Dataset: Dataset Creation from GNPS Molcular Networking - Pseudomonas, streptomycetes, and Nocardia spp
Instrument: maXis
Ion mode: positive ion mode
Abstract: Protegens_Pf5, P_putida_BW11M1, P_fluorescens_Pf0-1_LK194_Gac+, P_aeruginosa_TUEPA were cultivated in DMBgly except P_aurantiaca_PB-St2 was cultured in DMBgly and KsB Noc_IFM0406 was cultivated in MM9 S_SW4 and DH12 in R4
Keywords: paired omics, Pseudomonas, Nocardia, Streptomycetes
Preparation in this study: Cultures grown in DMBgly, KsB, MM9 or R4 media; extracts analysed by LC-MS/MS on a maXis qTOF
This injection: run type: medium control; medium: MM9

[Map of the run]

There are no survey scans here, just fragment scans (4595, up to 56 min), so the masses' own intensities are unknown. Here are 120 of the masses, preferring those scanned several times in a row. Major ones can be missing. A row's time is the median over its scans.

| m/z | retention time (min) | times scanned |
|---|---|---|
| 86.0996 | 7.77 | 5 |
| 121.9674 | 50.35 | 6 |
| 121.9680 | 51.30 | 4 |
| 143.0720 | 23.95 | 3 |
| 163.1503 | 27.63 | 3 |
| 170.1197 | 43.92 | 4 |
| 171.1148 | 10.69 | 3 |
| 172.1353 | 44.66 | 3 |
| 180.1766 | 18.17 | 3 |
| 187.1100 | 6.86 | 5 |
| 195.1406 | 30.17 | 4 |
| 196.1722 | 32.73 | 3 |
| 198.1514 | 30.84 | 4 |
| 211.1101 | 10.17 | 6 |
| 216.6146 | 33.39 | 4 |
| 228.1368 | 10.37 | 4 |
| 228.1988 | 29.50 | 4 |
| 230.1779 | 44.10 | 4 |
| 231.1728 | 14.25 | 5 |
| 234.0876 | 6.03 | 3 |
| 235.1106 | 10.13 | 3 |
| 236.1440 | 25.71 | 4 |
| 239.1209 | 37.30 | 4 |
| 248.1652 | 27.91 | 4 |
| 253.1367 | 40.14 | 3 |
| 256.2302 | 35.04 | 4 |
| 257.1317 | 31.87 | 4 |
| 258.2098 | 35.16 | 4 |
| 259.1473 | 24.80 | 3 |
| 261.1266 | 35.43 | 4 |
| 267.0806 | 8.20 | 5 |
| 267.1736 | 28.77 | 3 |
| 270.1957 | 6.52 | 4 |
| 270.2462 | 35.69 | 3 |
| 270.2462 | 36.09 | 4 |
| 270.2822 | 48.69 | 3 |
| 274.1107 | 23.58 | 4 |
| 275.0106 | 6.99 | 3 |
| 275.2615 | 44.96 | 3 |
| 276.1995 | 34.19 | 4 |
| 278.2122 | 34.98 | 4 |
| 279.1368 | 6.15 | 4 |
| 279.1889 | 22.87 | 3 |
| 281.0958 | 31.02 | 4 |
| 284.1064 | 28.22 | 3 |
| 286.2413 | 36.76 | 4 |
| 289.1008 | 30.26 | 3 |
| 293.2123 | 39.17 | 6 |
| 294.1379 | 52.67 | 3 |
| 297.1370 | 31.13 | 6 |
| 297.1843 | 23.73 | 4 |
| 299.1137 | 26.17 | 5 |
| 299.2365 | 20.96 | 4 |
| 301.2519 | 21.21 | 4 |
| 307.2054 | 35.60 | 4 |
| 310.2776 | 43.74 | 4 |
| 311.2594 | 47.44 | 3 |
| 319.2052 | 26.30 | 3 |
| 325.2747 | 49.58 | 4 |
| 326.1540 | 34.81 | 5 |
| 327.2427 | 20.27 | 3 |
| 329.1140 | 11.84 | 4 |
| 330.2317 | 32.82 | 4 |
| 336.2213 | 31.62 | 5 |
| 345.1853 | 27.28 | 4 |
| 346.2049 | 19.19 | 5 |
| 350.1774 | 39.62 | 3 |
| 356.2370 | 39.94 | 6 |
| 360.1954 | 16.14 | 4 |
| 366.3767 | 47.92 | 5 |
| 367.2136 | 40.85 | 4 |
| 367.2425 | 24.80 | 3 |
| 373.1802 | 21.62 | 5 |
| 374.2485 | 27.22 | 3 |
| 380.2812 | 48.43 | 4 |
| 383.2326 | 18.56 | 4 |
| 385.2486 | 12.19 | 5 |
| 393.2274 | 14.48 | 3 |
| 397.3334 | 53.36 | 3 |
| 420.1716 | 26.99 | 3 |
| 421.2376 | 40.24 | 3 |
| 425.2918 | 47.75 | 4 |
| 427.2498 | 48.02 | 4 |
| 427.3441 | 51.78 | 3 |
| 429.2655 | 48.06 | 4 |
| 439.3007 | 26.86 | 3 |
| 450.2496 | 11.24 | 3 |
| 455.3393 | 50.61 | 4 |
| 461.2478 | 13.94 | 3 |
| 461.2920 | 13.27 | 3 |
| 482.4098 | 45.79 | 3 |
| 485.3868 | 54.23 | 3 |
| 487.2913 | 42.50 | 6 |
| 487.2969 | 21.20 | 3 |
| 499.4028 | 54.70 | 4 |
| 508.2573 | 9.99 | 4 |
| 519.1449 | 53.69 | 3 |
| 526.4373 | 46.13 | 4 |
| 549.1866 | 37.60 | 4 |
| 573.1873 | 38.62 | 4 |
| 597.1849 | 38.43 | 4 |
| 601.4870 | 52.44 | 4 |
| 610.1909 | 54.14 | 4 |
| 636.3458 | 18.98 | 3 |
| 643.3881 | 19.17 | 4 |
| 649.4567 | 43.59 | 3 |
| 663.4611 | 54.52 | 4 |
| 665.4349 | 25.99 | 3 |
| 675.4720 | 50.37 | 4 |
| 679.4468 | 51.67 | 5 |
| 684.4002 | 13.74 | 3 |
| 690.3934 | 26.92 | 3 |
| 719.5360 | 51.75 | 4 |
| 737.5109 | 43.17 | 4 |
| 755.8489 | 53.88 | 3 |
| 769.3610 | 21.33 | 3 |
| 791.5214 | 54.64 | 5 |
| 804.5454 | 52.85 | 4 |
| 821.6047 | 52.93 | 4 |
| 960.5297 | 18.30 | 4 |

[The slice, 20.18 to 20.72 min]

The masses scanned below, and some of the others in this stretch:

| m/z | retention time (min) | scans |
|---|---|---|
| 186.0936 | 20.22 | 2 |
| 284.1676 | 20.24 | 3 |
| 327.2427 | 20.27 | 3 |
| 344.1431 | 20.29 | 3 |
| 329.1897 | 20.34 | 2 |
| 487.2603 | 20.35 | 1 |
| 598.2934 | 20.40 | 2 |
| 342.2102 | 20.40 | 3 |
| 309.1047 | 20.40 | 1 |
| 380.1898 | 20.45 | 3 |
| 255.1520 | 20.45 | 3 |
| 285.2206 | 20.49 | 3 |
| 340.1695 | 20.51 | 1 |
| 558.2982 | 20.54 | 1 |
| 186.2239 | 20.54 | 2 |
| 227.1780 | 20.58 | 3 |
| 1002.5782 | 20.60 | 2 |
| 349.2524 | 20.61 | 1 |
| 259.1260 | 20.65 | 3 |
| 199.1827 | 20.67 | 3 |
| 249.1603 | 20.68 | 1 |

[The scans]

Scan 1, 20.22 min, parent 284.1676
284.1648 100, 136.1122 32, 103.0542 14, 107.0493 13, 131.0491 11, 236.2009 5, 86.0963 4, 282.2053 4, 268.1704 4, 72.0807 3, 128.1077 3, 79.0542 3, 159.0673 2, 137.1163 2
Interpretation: Composition C18H22NO2+; not identified further. (p = 1.00).
Assigned peaks: 72.0807 C4H10N+; 79.0542 C6H7+; 86.0963 C5H12N+; 103.0542 C8H7+; 107.0493 C7H7O+; 128.1077 C7H14NO+; 131.0491 C9H7O+; 136.1122 C9H14N+; 284.1648 C18H22NO2+ precursor

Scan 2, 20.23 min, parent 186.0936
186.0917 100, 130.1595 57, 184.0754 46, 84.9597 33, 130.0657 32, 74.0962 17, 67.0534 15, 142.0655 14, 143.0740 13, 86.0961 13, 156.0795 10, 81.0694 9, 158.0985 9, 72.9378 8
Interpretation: By mass alone: 142.0655 C10H8N+, 130.0657 C9H8N+, 86.0961 C5H12N+, 81.0694 C6H9+, 74.0962 C4H12N+. No formula scored well. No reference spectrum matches.

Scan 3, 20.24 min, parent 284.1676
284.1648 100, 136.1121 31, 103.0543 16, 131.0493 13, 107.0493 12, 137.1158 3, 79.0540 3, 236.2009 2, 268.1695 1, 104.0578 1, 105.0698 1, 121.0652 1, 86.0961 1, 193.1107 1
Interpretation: Composition C18H22NO2+; not identified further. (p = 1.00).
Assigned peaks: 79.0540 C6H7+; 103.0543 C8H7+; 107.0493 C7H7O+; 131.0493 C9H7O+; 136.1121 C9H14N+; 284.1648 C18H22NO2+ precursor

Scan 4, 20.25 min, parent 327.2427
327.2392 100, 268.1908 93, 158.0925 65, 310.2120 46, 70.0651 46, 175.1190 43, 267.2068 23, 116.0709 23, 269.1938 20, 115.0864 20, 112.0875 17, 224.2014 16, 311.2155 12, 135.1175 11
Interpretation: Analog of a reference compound (CCCCCCCC(=O)NC(CCCNC(=N)N)C(=O)O); mass difference +26.0157, +C2H2. Formula C16H30N4O3, [M+H]+. Most simply C2H2 more (two carbons and a double bond), position undetermined. The link is tentative.
Assigned peaks: 70.0651 C4H8N+; 112.0875 C5H10N3+; 115.0864 C5H11N2O+; 116.0709 C5H10NO2+; 158.0925 C6H12N3O2+; 175.1190 C6H15N4O2+; 224.2014 C14H26NO+; 267.2068 C15H27N2O2+ (CH4N2O lost); 268.1908 C15H26NO3+ (CH5N3 lost); 310.2120 C16H28N3O3+ (NH3 lost); 327.2392 C16H31N4O3+ precursor

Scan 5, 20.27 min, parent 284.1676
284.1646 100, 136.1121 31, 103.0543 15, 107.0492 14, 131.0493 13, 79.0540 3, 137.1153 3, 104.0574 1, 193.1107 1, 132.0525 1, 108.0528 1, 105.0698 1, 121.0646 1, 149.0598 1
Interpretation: Composition C18H22NO2+; not identified further. (p = 1.00).
Assigned peaks: 79.0540 C6H7+; 103.0543 C8H7+; 107.0492 C7H7O+; 131.0493 C9H7O+; 136.1121 C9H14N+; 284.1646 C18H22NO2+ precursor

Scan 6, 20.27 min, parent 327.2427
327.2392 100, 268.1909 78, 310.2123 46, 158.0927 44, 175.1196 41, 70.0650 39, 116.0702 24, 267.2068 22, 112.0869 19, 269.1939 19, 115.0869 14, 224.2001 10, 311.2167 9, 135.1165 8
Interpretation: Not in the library, but it fragments like FA 14:1 amide of arginine offset by -56.0626 = -C4H8. Ion C16H31N4O3+, neutral C16H30N4O3. Most simply C4H8 fewer (shorter chain), position undetermined. The formula is firmer than the structure.
Assigned peaks: 70.0650 C4H8N+; 112.0869 C5H10N3+; 115.0869 C5H11N2O+; 116.0702 C5H10NO2+; 135.1165 C10H15+; 158.0927 C6H12N3O2+; 175.1196 C6H15N4O2+; 267.2068 C15H27N2O2+ (CH4N2O lost); 268.1909 C15H26NO3+ (CH5N3 lost); 310.2123 C16H28N3O3+ (NH3 lost); 327.2392 C16H31N4O3+ precursor

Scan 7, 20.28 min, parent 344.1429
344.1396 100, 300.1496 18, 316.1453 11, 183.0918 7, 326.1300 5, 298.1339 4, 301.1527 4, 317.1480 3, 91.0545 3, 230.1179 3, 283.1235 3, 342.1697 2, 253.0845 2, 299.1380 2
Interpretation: C21H18N3O2+; most likely C21H17N3O2 as [M+H]+. No structure assigned. (p = 0.88).
Assigned peaks: 91.0545 C7H7+; 183.0918 C12H11N2+; 283.1235 C20H15N2+ (CH3NO2 lost); 298.1339 C20H16N3+ (CH2O2 lost); 300.1496 C20H18N3+ (CO2 lost); 316.1453 C20H18N3O+ (CO lost); 326.1300 C21H16N3O+ (H2O lost); 344.1396 C21H18N3O2+ precursor

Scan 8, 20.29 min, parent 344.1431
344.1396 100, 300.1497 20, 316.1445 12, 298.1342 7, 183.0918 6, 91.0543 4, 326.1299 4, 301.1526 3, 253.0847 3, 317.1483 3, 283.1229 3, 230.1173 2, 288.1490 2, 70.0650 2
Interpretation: C21H18N3O2+; most likely C21H17N3O2 as [M+H]+. No structure assigned. (p = 0.88).
Assigned peaks: 70.0650 C4H8N+; 91.0543 C7H7+; 183.0918 C12H11N2+; 253.0847 C14H11N3O2+•; 283.1229 C20H15N2+ (CH3NO2 lost); 288.1490 C19H18N3+ (C2O2 lost); 298.1342 C20H16N3+ (CH2O2 lost); 300.1497 C20H18N3+ (CO2 lost); 316.1445 C20H18N3O+ (CO lost); 326.1299 C21H16N3O+ (H2O lost); 344.1396 C21H18N3O2+ precursor

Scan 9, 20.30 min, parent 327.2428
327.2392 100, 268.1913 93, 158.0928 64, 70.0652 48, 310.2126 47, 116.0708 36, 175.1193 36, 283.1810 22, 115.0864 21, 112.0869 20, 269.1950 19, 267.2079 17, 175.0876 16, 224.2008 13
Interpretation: C16H31N4O3+; most likely C16H30N4O3 as [M+H]+. No structure assigned. (p = 0.94). Class: Carboxylic acids and derivatives.
Assigned peaks: 70.0652 C4H8N+; 112.0869 C5H10N3+; 115.0864 C5H11N2O+; 116.0708 C5H10NO2+; 158.0928 C6H12N3O2+; 175.0876 C10H11N2O+; 175.1193 C6H15N4O2+; 224.2008 C14H26NO+; 267.2079 C15H27N2O2+ (CH4N2O lost); 268.1913 C15H26NO3+ (CH5N3 lost); 310.2126 C16H28N3O3+ (NH3 lost); 327.2392 C16H31N4O3+ precursor

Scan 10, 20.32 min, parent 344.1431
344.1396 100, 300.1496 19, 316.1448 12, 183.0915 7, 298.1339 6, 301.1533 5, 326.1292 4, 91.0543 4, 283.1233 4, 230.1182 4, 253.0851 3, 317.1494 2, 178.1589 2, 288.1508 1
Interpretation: C21H18N3O2+; most likely C21H17N3O2 as [M+H]+. No structure assigned. (p = 0.88).
Assigned peaks: 91.0543 C7H7+; 183.0915 C12H11N2+; 253.0851 C14H11N3O2+•; 283.1233 C20H15N2+ (CH3NO2 lost); 288.1508 C19H18N3+ (C2O2 lost); 298.1339 C20H16N3+ (CH2O2 lost); 300.1496 C20H18N3+ (CO2 lost); 316.1448 C20H18N3O+ (CO lost); 326.1292 C21H16N3O+ (H2O lost); 344.1396 C21H18N3O2+ precursor

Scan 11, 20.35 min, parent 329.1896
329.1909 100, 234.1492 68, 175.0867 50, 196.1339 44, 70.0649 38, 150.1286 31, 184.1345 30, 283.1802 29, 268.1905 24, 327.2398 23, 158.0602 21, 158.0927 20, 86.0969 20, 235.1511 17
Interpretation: Precursor loses CH2O2 to 283.1802. Candidate ion formulas, none certain: C19H25N2O3+ 0.70. Top candidate: [M+H]+ of C19H24N2O3. Under C19H25N2O3+: peaks explained: 283.1802 C18H23N2O+, 234.1492 C14H20NO2+, 196.1339 C11H18NO2+, 175.0867 C10H11N2O+, 158.0602 C10H8NO+, 150.1286 C10H16N+, 86.0969 C5H12N+, 70.0649 C4H8N+. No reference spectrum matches.

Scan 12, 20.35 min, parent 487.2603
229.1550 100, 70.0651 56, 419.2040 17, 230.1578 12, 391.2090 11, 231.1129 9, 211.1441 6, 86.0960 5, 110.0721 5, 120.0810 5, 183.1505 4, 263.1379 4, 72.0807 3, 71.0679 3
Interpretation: C25H35N4O6+; most likely C25H34N4O6 as [M+H]+. No structure assigned. (p = 0.91).
Possible structures for C25H34N4O6 [M+H]+ (probability): CCC(C)C(NC(=O)C1CCCN1C(=O)C(Cc1ccccc1)NC(=O)C1CCC(=O)N1)C(=O)O (in silico): 7%; CC(C)CC(NC(=O)C1CCCN1C(=O)C(Cc1ccccc1)NC(=O)C1CCC(=O)N1)C(=O)O (in silico): 6%; none of these: 87%
Assigned peaks: 70.0651 C4H8N+; 86.0960 C5H12N+; 110.0721 C5H8N3+; 120.0810 C8H10N+; 211.1441 C11H19N2O2+; 229.1550 C11H21N2O3+; 231.1129 C13H15N2O2+; 419.2040 C21H29N3O6+•

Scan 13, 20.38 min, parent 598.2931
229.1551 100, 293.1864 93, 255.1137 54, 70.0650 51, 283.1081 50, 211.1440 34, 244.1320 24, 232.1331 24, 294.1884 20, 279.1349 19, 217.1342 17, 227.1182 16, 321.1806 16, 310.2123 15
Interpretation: By mass alone: 70.0650 C4H8N+. No formula scored well. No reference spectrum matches.

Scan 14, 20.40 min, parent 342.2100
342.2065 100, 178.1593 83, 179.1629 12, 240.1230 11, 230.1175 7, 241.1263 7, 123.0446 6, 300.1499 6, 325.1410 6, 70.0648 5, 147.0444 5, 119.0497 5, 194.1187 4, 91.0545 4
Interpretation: Candidate ion formulas, none certain: C21H28NO3+ 0.59. Top candidate: [M+H]+ of C21H27NO3. Under C21H28NO3+: assigned ions: 230.1175 C14H16NO2+, 194.1187 C11H16NO2+, 178.1593 C12H20N+, 147.0444 C9H7O2+, 123.0446 C7H7O2+, 119.0497 C8H7O+, 91.0545 C7H7+, 70.0648 C4H8N+. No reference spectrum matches.

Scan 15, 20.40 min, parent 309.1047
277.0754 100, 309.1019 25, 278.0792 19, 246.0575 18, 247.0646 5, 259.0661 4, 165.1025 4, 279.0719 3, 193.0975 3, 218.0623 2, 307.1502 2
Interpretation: Precursor loses CH4O to 277.0754. Candidate ion formulas, none certain: C13H17N4O3S+ 0.51. Top candidate: [M+H]+ of C13H16N4O3S. Under C13H17N4O3S+: peaks explained: 277.0754 C12H13N4O2S+, 247.0646 C11H11N4OS+. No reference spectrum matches.

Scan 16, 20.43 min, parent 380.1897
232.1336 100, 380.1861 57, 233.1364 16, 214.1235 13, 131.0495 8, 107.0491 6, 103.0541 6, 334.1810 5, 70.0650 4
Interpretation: Ion formula probably C23H26NO4+. (p = 0.65).
Assigned peaks: 103.0541 C8H7+; 107.0491 C7H7O+; 131.0495 C9H7O+; 214.1235 C14H16NO+; 232.1336 C14H18NO2+; 334.1810 C22H24NO2+ (CH2O2 lost); 380.1861 C23H26NO4+ precursor

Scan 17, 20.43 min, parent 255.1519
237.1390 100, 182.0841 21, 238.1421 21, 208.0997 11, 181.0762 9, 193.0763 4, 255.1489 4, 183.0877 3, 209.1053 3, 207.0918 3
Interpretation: C16H19N2O+; most likely C16H18N2O as [M+H]+. No structure assigned. (p = 0.96).
Assigned peaks: 181.0762 C12H9N2+ (C4H10O lost); 182.0841 C12H10N2+•; 193.0763 C13H9N2+; 208.0997 C14H12N2+•; 237.1390 C16H17N2+ (H2O lost); 255.1489 C16H19N2O+ precursor

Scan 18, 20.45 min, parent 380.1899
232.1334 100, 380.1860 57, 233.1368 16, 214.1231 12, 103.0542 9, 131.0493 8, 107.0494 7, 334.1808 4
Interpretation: Ion formula probably C23H26NO4+. (p = 0.65).
Assigned peaks: 103.0542 C8H7+; 107.0494 C7H7O+; 131.0493 C9H7O+; 214.1231 C14H16NO+; 232.1334 C14H18NO2+; 380.1860 C23H26NO4+ precursor

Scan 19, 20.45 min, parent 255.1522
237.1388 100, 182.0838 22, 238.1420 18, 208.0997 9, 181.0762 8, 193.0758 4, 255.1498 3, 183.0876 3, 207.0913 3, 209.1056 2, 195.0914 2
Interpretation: C16H19N2O+; most likely C16H18N2O as [M+H]+. No structure assigned. (p = 0.96).
Assigned peaks: 181.0762 C12H9N2+ (C4H10O lost); 182.0838 C12H10N2+•; 237.1388 C16H17N2+ (H2O lost); 255.1498 C16H19N2O+ precursor

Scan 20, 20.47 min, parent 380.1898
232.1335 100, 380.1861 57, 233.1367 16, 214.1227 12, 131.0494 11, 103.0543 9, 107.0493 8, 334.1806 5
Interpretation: Ion formula probably C23H26NO4+. (p = 0.65).
Assigned peaks: 103.0543 C8H7+; 107.0493 C7H7O+; 131.0494 C9H7O+; 214.1227 C14H16NO+; 232.1335 C14H18NO2+; 334.1806 C22H24NO2+ (CH2O2 lost); 380.1861 C23H26NO4+ precursor

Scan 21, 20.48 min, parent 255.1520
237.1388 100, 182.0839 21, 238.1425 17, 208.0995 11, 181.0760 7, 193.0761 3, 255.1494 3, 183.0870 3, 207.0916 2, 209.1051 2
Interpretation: C16H19N2O+; most likely C16H18N2O as [M+H]+. No structure assigned. (p = 0.96).
Assigned peaks: 181.0760 C12H9N2+ (C4H10O lost); 182.0839 C12H10N2+•; 208.0995 C14H12N2+•; 237.1388 C16H17N2+ (H2O lost); 255.1494 C16H19N2O+ precursor

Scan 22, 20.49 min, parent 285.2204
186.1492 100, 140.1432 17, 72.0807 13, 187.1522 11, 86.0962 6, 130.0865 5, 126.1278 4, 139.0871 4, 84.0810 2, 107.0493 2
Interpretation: C15H29N2O3+; most likely C15H28N2O3 as [M+H]+. No structure assigned. (p = 0.88). Class: Carboxylic acids and derivatives.
Assigned peaks: 72.0807 C4H10N+; 86.0962 C5H12N+; 130.0865 C6H12NO2+; 140.1432 C9H18N+; 186.1492 C10H20NO2+ (C5H9NO lost)

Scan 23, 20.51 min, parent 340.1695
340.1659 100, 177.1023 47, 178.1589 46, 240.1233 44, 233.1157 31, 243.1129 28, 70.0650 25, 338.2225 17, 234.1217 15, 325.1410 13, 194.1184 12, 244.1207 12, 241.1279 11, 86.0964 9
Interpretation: By mass alone: 86.0964 C5H12N+, 70.0650 C4H8N+. No formula scored well. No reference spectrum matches.

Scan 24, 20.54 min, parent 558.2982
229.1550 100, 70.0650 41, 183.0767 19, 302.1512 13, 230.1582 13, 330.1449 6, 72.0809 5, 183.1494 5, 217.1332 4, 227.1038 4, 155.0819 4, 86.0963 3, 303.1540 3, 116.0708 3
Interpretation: C28H40N5O7+; most likely C28H39N5O7 as [M+H]+. No structure assigned. (p = 0.90).
Assigned peaks: 70.0650 C4H8N+; 72.0809 C4H10N+; 183.0767 C8H11N2O3+; 183.1494 C10H19N2O+; 217.1332 C13H17N2O+; 229.1550 C11H21N2O3+; 302.1512 C16H20N3O3+; 330.1449 C17H20N3O4+

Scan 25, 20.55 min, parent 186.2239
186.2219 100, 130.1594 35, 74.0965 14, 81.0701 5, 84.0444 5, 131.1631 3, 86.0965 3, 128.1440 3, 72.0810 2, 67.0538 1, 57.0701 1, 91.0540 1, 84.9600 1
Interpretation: Composition C12H28N+; not identified further. (p = 0.99). Class: Organonitrogen compounds.
Assigned peaks: 72.0810 C4H10N+; 74.0965 C4H12N+; 86.0965 C5H12N+; 128.1440 C8H18N+ (C4H10 lost); 130.1594 C8H20N+ (C4H8 lost); 186.2219 C12H28N+ precursor

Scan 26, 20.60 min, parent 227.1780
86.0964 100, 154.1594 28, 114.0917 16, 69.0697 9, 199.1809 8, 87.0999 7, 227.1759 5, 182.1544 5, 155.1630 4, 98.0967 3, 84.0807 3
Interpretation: Composition C12H23N2O2+; not identified further. (p = 1.00). Class: Carboxylic acids and derivatives.
Assigned peaks: 69.0697 C5H9+; 86.0964 C5H12N+; 114.0917 C6H12NO+; 154.1594 C10H20N+ (C2H3NO2 lost); 182.1544 C11H20NO+ (CH3NO lost); 199.1809 C11H23N2O+ (CO lost); 227.1759 C12H23N2O2+ precursor

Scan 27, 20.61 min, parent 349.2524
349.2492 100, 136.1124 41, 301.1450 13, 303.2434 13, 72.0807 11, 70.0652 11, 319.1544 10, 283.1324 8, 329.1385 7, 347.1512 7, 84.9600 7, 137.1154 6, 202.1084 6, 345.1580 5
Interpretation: Ion formula probably C20H33N2O3+. (p = 0.61).
Assigned peaks: 70.0652 C4H8N+; 72.0807 C4H10N+; 136.1124 C9H14N+; 303.2434 C19H31N2O+ (CH2O2 lost); 349.2492 C20H33N2O3+ precursor

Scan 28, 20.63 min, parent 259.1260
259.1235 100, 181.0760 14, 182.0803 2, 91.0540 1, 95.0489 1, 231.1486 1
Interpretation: C18H15N2+; most likely C18H14N2 as [M+H]+. No structure assigned. (p = 0.98).
Possible structures for C18H14N2 [M+H]+ (probability): 1-benzyl-9H-pyrido[3,4-b]indole, c1ccc(Cc2nccc3c2[nH]c2ccccc23)cc1: 16%; Marinoquinoline C, c1ccc(Cc2nc3ccccc3c3cc[nH]c23)cc1: 7%; none of these: 77%
Assigned peaks: 91.0540 C7H7+; 181.0760 C12H9N2+ (C6H6 lost); 259.1235 C18H15N2+ precursor

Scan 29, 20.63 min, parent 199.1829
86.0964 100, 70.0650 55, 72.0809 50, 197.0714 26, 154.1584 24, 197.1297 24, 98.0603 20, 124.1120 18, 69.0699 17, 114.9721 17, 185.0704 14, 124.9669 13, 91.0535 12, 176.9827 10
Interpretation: Composition C11H23N2O+; not identified further. May be an in-source fragment. (p = 0.91).
Assigned peaks: 69.0699 C5H9+; 70.0650 C4H8N+; 72.0809 C4H10N+; 86.0964 C5H12N+; 91.0535 C7H7+; 98.0603 C5H8NO+; 124.1120 C8H14N+ (C3H9NO lost); 154.1584 C10H20N+ (CH3NO lost)

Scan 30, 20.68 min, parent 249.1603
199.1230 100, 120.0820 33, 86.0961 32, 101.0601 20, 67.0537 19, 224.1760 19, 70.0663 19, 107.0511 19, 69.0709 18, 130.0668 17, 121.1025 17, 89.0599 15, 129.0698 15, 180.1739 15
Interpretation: Composition C12H22N2NaO2+; not identified further. This ion alone may not settle the call.

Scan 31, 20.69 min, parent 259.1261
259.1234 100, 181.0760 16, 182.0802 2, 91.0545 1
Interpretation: C18H15N2+; most likely C18H14N2 as [M+H]+. No structure assigned. (p = 0.99).
Possible structures for C18H14N2 [M+H]+ (probability): 1-benzyl-9H-pyrido[3,4-b]indole, c1ccc(Cc2nccc3c2[nH]c2ccccc23)cc1: 16%; Marinoquinoline C, c1ccc(Cc2nc3ccccc3c3cc[nH]c23)cc1: 7%; none of these: 77%
Assigned peaks: 91.0545 C7H7+; 181.0760 C12H9N2+ (C6H6 lost); 259.1234 C18H15N2+ precursor

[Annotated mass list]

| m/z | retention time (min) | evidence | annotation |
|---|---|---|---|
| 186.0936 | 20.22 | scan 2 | not assigned |
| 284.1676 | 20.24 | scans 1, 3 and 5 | C18H22NO2+ |
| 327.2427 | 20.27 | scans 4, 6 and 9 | probably C16H30N4O3 [M+H]+ |
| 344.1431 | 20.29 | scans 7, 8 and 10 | probably C21H17N3O2 [M+H]+ |
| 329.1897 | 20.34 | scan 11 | not assigned |
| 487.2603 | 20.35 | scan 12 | probably C25H34N4O6 [M+H]+ |
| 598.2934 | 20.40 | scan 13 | not assigned |
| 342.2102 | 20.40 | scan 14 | not assigned |
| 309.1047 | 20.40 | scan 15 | not assigned |
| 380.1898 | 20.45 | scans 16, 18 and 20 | tentatively C23H26NO4+ |
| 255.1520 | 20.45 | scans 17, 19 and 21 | probably C16H18N2O [M+H]+ |
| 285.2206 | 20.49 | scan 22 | probably C15H28N2O3 [M+H]+ |
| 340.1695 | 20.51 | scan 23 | not assigned |
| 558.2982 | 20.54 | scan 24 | probably C28H39N5O7 [M+H]+ |
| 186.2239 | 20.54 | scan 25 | C12H28N+ |
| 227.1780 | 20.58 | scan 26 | C12H23N2O2+ |
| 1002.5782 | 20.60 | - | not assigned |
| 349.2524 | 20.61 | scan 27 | tentatively C20H33N2O3+ |
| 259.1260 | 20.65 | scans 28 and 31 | probably C18H14N2 [M+H]+ |
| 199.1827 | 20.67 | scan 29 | probably C11H23N2O+ |
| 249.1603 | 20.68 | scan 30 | probably C12H22N2NaO2+ |